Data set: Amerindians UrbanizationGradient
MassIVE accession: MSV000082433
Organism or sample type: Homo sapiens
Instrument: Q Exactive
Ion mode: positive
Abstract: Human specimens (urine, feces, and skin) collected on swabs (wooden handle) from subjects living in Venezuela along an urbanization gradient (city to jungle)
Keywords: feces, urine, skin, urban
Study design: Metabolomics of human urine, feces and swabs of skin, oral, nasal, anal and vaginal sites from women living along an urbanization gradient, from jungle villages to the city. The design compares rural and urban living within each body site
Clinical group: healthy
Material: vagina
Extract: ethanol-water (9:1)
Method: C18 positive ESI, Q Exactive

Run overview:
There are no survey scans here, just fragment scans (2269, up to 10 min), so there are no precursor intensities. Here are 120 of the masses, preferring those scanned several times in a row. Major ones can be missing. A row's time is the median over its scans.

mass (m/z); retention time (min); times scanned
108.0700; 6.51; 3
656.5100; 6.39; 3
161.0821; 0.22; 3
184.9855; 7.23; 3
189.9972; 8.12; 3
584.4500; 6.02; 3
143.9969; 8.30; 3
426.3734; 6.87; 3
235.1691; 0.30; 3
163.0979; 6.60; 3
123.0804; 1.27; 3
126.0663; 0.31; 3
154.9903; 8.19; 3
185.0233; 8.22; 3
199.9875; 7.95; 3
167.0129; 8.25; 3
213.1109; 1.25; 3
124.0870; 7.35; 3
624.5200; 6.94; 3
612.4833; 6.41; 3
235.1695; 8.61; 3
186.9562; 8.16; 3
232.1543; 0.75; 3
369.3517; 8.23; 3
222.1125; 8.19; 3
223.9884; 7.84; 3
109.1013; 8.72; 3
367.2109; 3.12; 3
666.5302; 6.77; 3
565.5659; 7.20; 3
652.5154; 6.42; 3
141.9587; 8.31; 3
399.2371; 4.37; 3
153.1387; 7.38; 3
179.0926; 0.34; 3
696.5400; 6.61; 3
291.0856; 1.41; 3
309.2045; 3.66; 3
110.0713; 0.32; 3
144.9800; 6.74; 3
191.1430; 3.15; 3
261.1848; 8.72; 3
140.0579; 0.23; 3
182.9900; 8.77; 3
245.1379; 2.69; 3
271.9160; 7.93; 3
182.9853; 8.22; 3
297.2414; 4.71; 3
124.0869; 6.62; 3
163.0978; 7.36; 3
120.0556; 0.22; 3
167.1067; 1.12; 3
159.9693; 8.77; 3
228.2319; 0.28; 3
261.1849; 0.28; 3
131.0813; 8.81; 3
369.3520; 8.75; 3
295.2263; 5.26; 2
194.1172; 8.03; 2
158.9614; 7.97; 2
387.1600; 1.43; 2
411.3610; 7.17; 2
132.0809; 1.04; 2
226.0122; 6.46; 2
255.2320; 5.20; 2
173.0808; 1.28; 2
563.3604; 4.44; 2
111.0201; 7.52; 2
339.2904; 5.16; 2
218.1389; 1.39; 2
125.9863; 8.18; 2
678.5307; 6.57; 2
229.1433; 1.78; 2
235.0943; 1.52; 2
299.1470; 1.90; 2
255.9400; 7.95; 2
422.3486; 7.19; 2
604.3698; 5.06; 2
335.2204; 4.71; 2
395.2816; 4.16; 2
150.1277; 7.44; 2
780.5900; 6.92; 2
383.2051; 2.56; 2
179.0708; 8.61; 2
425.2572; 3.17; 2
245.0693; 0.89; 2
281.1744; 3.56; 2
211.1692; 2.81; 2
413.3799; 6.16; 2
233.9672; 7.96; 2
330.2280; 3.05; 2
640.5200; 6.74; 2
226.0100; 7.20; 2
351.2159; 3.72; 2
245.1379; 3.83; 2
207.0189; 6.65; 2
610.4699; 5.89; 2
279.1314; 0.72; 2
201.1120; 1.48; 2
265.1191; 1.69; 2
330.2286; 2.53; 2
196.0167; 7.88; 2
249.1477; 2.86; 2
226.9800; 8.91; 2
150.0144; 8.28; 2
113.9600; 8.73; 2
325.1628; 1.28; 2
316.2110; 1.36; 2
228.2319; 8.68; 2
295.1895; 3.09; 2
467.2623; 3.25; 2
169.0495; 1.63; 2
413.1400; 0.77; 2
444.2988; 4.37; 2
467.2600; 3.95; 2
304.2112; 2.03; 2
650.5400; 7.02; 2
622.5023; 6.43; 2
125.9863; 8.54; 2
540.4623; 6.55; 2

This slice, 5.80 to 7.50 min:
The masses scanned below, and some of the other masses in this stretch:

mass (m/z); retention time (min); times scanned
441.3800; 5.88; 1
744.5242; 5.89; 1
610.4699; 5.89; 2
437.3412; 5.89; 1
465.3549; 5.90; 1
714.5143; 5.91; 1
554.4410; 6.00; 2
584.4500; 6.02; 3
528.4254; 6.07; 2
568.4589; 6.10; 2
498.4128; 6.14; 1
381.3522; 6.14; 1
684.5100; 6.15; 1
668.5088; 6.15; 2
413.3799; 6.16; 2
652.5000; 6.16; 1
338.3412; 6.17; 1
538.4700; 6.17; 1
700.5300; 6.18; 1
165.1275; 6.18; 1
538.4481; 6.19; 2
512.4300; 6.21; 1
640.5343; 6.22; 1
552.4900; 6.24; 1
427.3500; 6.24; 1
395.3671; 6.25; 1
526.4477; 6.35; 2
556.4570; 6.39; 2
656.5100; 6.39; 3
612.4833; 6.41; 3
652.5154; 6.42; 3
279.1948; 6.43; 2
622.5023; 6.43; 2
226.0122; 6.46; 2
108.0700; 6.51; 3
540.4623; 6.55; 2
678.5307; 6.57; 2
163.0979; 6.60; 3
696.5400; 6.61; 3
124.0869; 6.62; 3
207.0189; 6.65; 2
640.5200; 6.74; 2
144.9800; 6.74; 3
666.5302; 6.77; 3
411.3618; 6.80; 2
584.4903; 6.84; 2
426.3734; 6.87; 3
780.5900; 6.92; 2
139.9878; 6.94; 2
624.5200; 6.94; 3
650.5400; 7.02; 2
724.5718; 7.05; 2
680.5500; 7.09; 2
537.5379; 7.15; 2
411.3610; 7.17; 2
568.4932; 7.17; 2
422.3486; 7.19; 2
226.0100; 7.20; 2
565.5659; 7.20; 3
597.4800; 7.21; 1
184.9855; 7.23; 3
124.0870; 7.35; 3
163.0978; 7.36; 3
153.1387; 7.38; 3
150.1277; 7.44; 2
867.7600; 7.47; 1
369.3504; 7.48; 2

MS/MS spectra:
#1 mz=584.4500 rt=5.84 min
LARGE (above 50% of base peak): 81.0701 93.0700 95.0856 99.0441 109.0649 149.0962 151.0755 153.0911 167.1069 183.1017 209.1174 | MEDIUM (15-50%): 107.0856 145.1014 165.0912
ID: C33H62NO7+; most likely C33H58O7 as [M+NH4]+. No structure assigned. (p = 0.88).
Peak formulas, by exact mass:
  81.0701: C6H9+
  93.0700: C7H9+
  95.0856: C7H11+
  99.0441: C5H7O2+
  107.0856: C8H11+
  109.0649: C7H9O+
  145.1014: C11H13+
  149.0962: C10H13O+
  151.0755: C9H11O2+
  153.0911: C9H13O2+
  165.0912: C10H13O2+
  167.1069: C10H15O2+
  183.1017: C10H15O3+
  209.1174: C12H17O3+

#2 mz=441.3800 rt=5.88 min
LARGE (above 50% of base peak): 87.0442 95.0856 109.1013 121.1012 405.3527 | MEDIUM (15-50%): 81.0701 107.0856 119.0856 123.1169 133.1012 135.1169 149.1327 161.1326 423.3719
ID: Fragments with one fitting formula: 161.1326 C12H17+, 149.1327 C11H17+, 135.1169 C10H15+, 123.1169 C9H15+, 119.0856 C9H11+, 109.1013 C8H13+, 107.0856 C8H11+, 95.0856 C7H11+, 87.0442 C4H7O2+, 81.0701 C6H9+.

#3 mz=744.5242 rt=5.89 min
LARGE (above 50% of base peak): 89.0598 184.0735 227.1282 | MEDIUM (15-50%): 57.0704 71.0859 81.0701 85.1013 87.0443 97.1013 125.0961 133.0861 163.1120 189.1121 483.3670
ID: Fragments with one fitting formula: 163.1120 C11H15O+, 97.1013 C7H13+, 89.0598 C4H9O2+, 87.0443 C4H7O2+, 85.1013 C6H13+, 81.0701 C6H9+, 71.0859 C5H11+, 57.0704 C4H9+.

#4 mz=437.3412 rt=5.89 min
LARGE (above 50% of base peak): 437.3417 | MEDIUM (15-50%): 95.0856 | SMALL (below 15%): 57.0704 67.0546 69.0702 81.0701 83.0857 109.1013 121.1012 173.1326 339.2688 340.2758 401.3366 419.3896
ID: Ion formula probably C30H45O2+. (p = 0.77).
Peak formulas, by exact mass:
  57.0704: C4H9+
  67.0546: C5H7+
  69.0702: C5H9+
  81.0701: C6H9+
  83.0857: C6H11+
  95.0856: C7H11+
  109.1013: C8H13+
  173.1326: C13H17+
  339.2688: C24H35O+
  340.2758: C24H36O+•
  437.3417: C30H45O2+ (precursor)

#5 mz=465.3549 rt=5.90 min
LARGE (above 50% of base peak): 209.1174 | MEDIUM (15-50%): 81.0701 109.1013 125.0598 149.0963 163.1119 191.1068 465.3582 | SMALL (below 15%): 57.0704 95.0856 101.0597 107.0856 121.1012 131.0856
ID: Ion formula probably C28H49O5+. May be an in-source fragment. (p = 0.82).
Peak formulas, by exact mass:
  57.0704: C4H9+
  81.0701: C6H9+
  95.0856: C7H11+
  101.0597: C5H9O2+
  107.0856: C8H11+
  109.1013: C8H13+
  125.0598: C7H9O2+
  131.0856: C10H11+
  149.0963: C10H13O+
  163.1119: C11H15O+
  191.1068: C12H15O2+
  209.1174: C12H17O3+
  465.3582: C28H49O5+ (precursor)

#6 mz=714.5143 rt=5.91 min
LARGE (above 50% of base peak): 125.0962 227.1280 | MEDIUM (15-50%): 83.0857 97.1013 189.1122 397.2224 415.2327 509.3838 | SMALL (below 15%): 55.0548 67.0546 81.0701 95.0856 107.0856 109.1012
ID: Ion formula probably C39H72NO10+.
Peak formulas, by exact mass:
  55.0548: C4H7+
  67.0546: C5H7+
  81.0701: C6H9+
  83.0857: C6H11+
  95.0856: C7H11+
  97.1013: C7H13+
  107.0856: C8H11+
  109.1012: C8H13+
  189.1122: C9H17O4+
  227.1280: C12H19O4+
  397.2224: C21H33O7+
  415.2327: C21H35O8+
  509.3838: C30H53O6+

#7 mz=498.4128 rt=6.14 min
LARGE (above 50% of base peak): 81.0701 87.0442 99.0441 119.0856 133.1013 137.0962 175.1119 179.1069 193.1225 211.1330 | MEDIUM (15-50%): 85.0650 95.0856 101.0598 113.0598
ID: Fragments with one fitting formula: 119.0856 C9H11+, 95.0856 C7H11+, 87.0442 C4H7O2+, 85.0650 C5H9O+, 81.0701 C6H9+. Candidate ion formulas, none certain: C29H56NO5+ 0.46.

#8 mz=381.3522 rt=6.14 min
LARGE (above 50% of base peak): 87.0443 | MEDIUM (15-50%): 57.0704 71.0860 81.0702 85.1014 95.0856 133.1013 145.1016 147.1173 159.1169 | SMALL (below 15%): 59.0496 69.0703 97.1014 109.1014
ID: C28H45+; most likely C28H48O2 as [M+H-2H2O]+. No structure assigned. (p = 0.74). Class: Steroids and steroid derivatives. This scan alone may not settle the call.
Peak formulas, by exact mass:
  57.0704: C4H9+
  69.0703: C5H9+
  71.0860: C5H11+
  81.0702: C6H9+
  85.1014: C6H13+
  95.0856: C7H11+
  97.1014: C7H13+
  109.1014: C8H13+
  145.1016: C11H13+
  147.1173: C11H15+
  159.1169: C12H15+

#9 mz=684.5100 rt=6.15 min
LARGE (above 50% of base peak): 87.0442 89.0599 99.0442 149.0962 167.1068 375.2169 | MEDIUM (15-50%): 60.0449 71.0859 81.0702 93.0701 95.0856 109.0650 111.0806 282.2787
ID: Fragments with one fitting formula: 111.0806 C7H11O+, 109.0650 C7H9O+, 95.0856 C7H11+, 93.0701 C7H9+, 89.0599 C4H9O2+, 87.0442 C4H7O2+, 81.0702 C6H9+, 71.0859 C5H11+, 60.0449 C2H6NO+.

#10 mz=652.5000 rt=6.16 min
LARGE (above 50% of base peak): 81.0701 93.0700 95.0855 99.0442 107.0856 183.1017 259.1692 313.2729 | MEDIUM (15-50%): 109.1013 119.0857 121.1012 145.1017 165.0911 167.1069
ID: Fragments with one fitting formula: 145.1017 C11H13+, 119.0857 C9H11+, 109.1013 C8H13+, 107.0856 C8H11+, 99.0442 C5H7O2+, 95.0855 C7H11+, 93.0700 C7H9+, 81.0701 C6H9+. Candidate ion formulas, none certain: C34H70NO10+ 0.34.

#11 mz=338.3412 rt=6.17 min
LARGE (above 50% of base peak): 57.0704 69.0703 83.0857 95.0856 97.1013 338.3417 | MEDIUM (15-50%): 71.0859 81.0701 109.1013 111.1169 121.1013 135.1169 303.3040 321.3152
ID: C22H44NO+; most likely C22H43NO as [M+H]+. No structure assigned. (p = 0.95). Class: Fatty Acyls.
Peak formulas, by exact mass:
  57.0704: C4H9+
  69.0703: C5H9+
  71.0859: C5H11+
  81.0701: C6H9+
  83.0857: C6H11+
  95.0856: C7H11+
  97.1013: C7H13+
  109.1013: C8H13+
  111.1169: C8H15+
  135.1169: C10H15+
  303.3040: C22H39+
  321.3152: C22H41O+
  338.3417: C22H44NO+ (precursor)

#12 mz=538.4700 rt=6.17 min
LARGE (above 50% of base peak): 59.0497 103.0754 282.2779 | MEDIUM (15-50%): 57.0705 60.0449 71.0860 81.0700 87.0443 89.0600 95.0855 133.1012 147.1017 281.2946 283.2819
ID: Ion formula probably C29H64NO7+. This scan alone may not settle the call. (p = 0.78).
Peak formulas, by exact mass:
  57.0705: C4H9+
  59.0497: C3H7O+
  71.0860: C5H11+
  81.0700: C6H9+
  87.0443: C4H7O2+
  95.0855: C7H11+
  103.0754: C5H11O2+
  147.1017: C7H15O3+
  282.2779: C18H36NO+

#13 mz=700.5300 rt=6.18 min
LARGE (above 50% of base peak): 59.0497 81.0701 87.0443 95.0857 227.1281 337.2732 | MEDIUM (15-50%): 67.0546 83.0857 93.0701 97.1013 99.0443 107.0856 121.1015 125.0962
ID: Fragments with one fitting formula: 107.0856 C8H11+, 99.0443 C5H7O2+, 97.1013 C7H13+, 95.0857 C7H11+, 93.0701 C7H9+, 87.0443 C4H7O2+, 83.0857 C6H11+, 81.0701 C6H9+, 67.0546 C5H7+, 59.0497 C3H7O+. Candidate ion formulas, none certain: C46H70NO4+ 0.35; C39H75NO7P+ 0.15.

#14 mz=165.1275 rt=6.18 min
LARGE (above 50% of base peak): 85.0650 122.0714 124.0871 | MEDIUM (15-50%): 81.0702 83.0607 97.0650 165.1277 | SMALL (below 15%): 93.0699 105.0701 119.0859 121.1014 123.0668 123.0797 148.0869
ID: Composition C11H17O+; not identified further.

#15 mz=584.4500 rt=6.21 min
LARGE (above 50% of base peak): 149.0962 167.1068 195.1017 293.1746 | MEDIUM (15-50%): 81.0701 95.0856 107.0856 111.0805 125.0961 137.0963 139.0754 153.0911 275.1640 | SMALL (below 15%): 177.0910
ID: Ion formula probably C33H62NO7+. (p = 0.58).
Peak formulas, by exact mass:
  81.0701: C6H9+
  95.0856: C7H11+
  107.0856: C8H11+
  111.0805: C7H11O+
  137.0963: C9H13O+
  139.0754: C8H11O2+
  149.0962: C10H13O+
  153.0911: C9H13O2+
  167.1068: C10H15O2+
  177.0910: C11H13O2+
  195.1017: C11H15O3+
  275.1640: C17H23O3+
  293.1746: C17H25O4+

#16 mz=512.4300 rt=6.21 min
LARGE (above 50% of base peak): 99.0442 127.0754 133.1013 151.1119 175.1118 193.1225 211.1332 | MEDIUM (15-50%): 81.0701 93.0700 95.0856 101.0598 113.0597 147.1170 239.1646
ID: C30H58NO5+; most likely C30H54O5 as [M+NH4]+. No structure assigned. (p = 0.74).
Peak formulas, by exact mass:
  81.0701: C6H9+
  93.0700: C7H9+
  95.0856: C7H11+
  99.0442: C5H7O2+
  101.0598: C5H9O2+
  113.0597: C6H9O2+
  127.0754: C7H11O2+
  147.1170: C11H15+
  151.1119: C10H15O+
  175.1118: C12H15O+
  193.1225: C12H17O2+
  211.1332: C12H19O3+
  239.1646: C14H23O3+

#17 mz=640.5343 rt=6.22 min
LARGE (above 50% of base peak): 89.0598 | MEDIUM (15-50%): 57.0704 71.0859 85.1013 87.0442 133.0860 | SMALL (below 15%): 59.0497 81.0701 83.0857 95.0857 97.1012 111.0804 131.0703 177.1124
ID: [M+NH4]+ of C34H70O9; a weak lead is CCCCCCCCCCCCCCCCCCOCCOCCOCCOCCOCCOCCOCCOCCO or something close to it. (p = 0.56). Class: Organooxygen compounds.
Peak formulas, by exact mass:
  57.0704: C4H9+
  59.0497: C3H7O+
  71.0859: C5H11+
  81.0701: C6H9+
  83.0857: C6H11+
  85.1013: C6H13+
  87.0442: C4H7O2+
  95.0857: C7H11+
  97.1012: C7H13+
  111.0804: C7H11O+
  131.0703: C6H11O3+

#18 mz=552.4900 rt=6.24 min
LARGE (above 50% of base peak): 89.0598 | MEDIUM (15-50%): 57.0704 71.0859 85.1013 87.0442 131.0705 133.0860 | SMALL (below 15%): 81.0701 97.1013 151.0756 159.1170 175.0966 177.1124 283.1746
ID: Fragments with one fitting formula: 159.1170 C12H15+, 131.0705 C6H11O3+, 97.1013 C7H13+, 89.0598 C4H9O2+, 87.0442 C4H7O2+, 85.1013 C6H13+, 81.0701 C6H9+, 71.0859 C5H11+, 57.0704 C4H9+.

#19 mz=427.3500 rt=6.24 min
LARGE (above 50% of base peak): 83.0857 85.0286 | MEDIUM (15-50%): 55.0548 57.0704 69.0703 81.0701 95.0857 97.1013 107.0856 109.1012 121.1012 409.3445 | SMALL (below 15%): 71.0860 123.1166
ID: Fragments with one fitting formula: 123.1166 C9H15+, 109.1012 C8H13+, 107.0856 C8H11+, 97.1013 C7H13+, 95.0857 C7H11+, 85.0286 C4H5O2+, 83.0857 C6H11+, 81.0701 C6H9+, 71.0860 C5H11+, 69.0703 C5H9+, 57.0704 C4H9+, 55.0548 C4H7+.

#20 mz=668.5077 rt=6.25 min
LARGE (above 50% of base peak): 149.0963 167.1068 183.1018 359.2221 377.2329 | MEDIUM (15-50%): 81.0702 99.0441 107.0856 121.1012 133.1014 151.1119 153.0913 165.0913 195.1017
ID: C38H70NO8+; most likely C38H66O8 as [M+NH4]+. No structure assigned. (p = 0.77).
Peak formulas, by exact mass:
  81.0702: C6H9+
  99.0441: C5H7O2+
  107.0856: C8H11+
  149.0963: C10H13O+
  151.1119: C10H15O+
  153.0913: C9H13O2+
  165.0913: C10H13O2+
  167.1068: C10H15O2+
  183.1018: C10H15O3+
  195.1017: C11H15O3+
  359.2221: C22H31O4+

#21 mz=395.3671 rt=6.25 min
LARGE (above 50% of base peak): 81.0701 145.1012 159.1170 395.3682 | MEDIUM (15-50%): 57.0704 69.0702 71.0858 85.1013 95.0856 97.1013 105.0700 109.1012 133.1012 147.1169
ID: C29H47+; most likely C29H50O2 as [M+H-2H2O]+. No structure assigned. (p = 0.86). Class: Steroids and steroid derivatives.
Peak formulas, by exact mass:
  57.0704: C4H9+
  69.0702: C5H9+
  71.0858: C5H11+
  81.0701: C6H9+
  85.1013: C6H13+
  95.0856: C7H11+
  97.1013: C7H13+
  105.0700: C8H9+
  109.1012: C8H13+
  145.1012: C11H13+
  147.1169: C11H15+
  159.1170: C12H15+
  395.3682: C29H47+ (precursor)

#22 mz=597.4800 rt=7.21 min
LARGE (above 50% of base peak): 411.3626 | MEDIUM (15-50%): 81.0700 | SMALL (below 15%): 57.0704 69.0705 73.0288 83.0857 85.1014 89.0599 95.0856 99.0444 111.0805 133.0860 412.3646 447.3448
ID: Fragments with one fitting formula: 99.0444 C5H7O2+, 95.0856 C7H11+, 89.0599 C4H9O2+, 81.0700 C6H9+, 73.0288 C3H5O2+, 57.0704 C4H9+.

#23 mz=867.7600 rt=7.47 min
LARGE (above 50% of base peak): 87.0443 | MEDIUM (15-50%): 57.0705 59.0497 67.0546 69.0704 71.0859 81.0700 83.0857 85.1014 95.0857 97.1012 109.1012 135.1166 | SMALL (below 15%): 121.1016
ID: Fragments with one fitting formula: 135.1166 C10H15+, 109.1012 C8H13+, 97.1012 C7H13+, 95.0857 C7H11+, 87.0443 C4H7O2+, 85.1014 C6H13+, 83.0857 C6H11+, 81.0700 C6H9+, 71.0859 C5H11+, 69.0704 C5H9+, 67.0546 C5H7+, 59.0497 C3H7O+, 57.0705 C4H9+.

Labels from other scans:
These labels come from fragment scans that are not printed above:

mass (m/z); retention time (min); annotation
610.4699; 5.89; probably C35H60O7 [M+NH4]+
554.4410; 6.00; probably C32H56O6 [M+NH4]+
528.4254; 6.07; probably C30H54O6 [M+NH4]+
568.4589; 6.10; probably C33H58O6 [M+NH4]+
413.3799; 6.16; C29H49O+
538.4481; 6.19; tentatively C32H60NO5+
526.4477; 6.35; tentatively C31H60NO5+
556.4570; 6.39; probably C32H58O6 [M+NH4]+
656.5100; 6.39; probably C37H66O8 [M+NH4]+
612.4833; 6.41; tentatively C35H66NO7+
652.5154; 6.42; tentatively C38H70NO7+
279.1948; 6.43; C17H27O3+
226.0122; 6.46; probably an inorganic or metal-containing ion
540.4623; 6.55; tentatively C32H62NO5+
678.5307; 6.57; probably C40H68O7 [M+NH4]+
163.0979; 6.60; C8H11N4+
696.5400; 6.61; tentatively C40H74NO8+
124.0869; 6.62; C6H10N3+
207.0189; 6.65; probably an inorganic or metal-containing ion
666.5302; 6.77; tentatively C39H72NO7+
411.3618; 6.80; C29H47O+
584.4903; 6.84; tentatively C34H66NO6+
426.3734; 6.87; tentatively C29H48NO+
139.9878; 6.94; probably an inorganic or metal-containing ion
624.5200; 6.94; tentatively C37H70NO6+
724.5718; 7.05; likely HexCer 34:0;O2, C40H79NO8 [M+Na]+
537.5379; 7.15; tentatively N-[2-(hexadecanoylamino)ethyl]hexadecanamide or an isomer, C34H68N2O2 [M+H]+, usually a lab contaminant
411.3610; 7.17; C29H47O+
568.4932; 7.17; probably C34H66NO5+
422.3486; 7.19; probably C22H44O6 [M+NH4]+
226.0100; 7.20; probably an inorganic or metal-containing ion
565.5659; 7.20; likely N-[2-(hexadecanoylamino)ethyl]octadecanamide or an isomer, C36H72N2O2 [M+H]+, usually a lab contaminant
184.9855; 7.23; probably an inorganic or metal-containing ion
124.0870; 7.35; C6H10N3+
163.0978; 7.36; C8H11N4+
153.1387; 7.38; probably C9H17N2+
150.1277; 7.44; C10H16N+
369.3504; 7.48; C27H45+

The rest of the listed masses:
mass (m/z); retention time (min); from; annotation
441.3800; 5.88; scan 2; not assigned
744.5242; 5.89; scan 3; not assigned
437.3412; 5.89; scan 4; tentatively C30H45O2+
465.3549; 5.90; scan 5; tentatively C28H49O5+
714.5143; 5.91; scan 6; tentatively C39H72NO10+
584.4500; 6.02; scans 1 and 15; probably C33H58O7 [M+NH4]+
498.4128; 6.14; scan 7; not assigned
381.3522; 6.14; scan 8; probably C28H48O2 [M+H-2H2O]+
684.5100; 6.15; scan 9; not assigned
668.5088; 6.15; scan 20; probably C38H66O8 [M+NH4]+
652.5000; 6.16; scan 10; not assigned
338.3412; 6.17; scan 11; probably C22H43NO [M+H]+
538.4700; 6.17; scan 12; tentatively C29H64NO7+
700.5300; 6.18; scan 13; not assigned
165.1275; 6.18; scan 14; probably C11H17O+
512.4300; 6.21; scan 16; probably C30H54O5 [M+NH4]+
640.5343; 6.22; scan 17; tentatively CCCCCCCCCCCCCCCCCCOCCOCCOCCOCCOCCOCCOCCOCCO or an isomer, C34H70O9 [M+NH4]+, usually a lab contaminant
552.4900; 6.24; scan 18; not assigned
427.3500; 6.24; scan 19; not assigned
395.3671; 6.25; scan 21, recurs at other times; probably C29H50O2 [M+H-2H2O]+ (perhaps background, or a peak's tail)
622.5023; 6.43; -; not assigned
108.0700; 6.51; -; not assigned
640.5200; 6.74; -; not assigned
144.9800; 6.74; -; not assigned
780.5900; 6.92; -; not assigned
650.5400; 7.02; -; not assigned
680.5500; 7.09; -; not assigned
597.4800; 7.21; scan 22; not assigned
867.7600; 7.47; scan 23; not assigned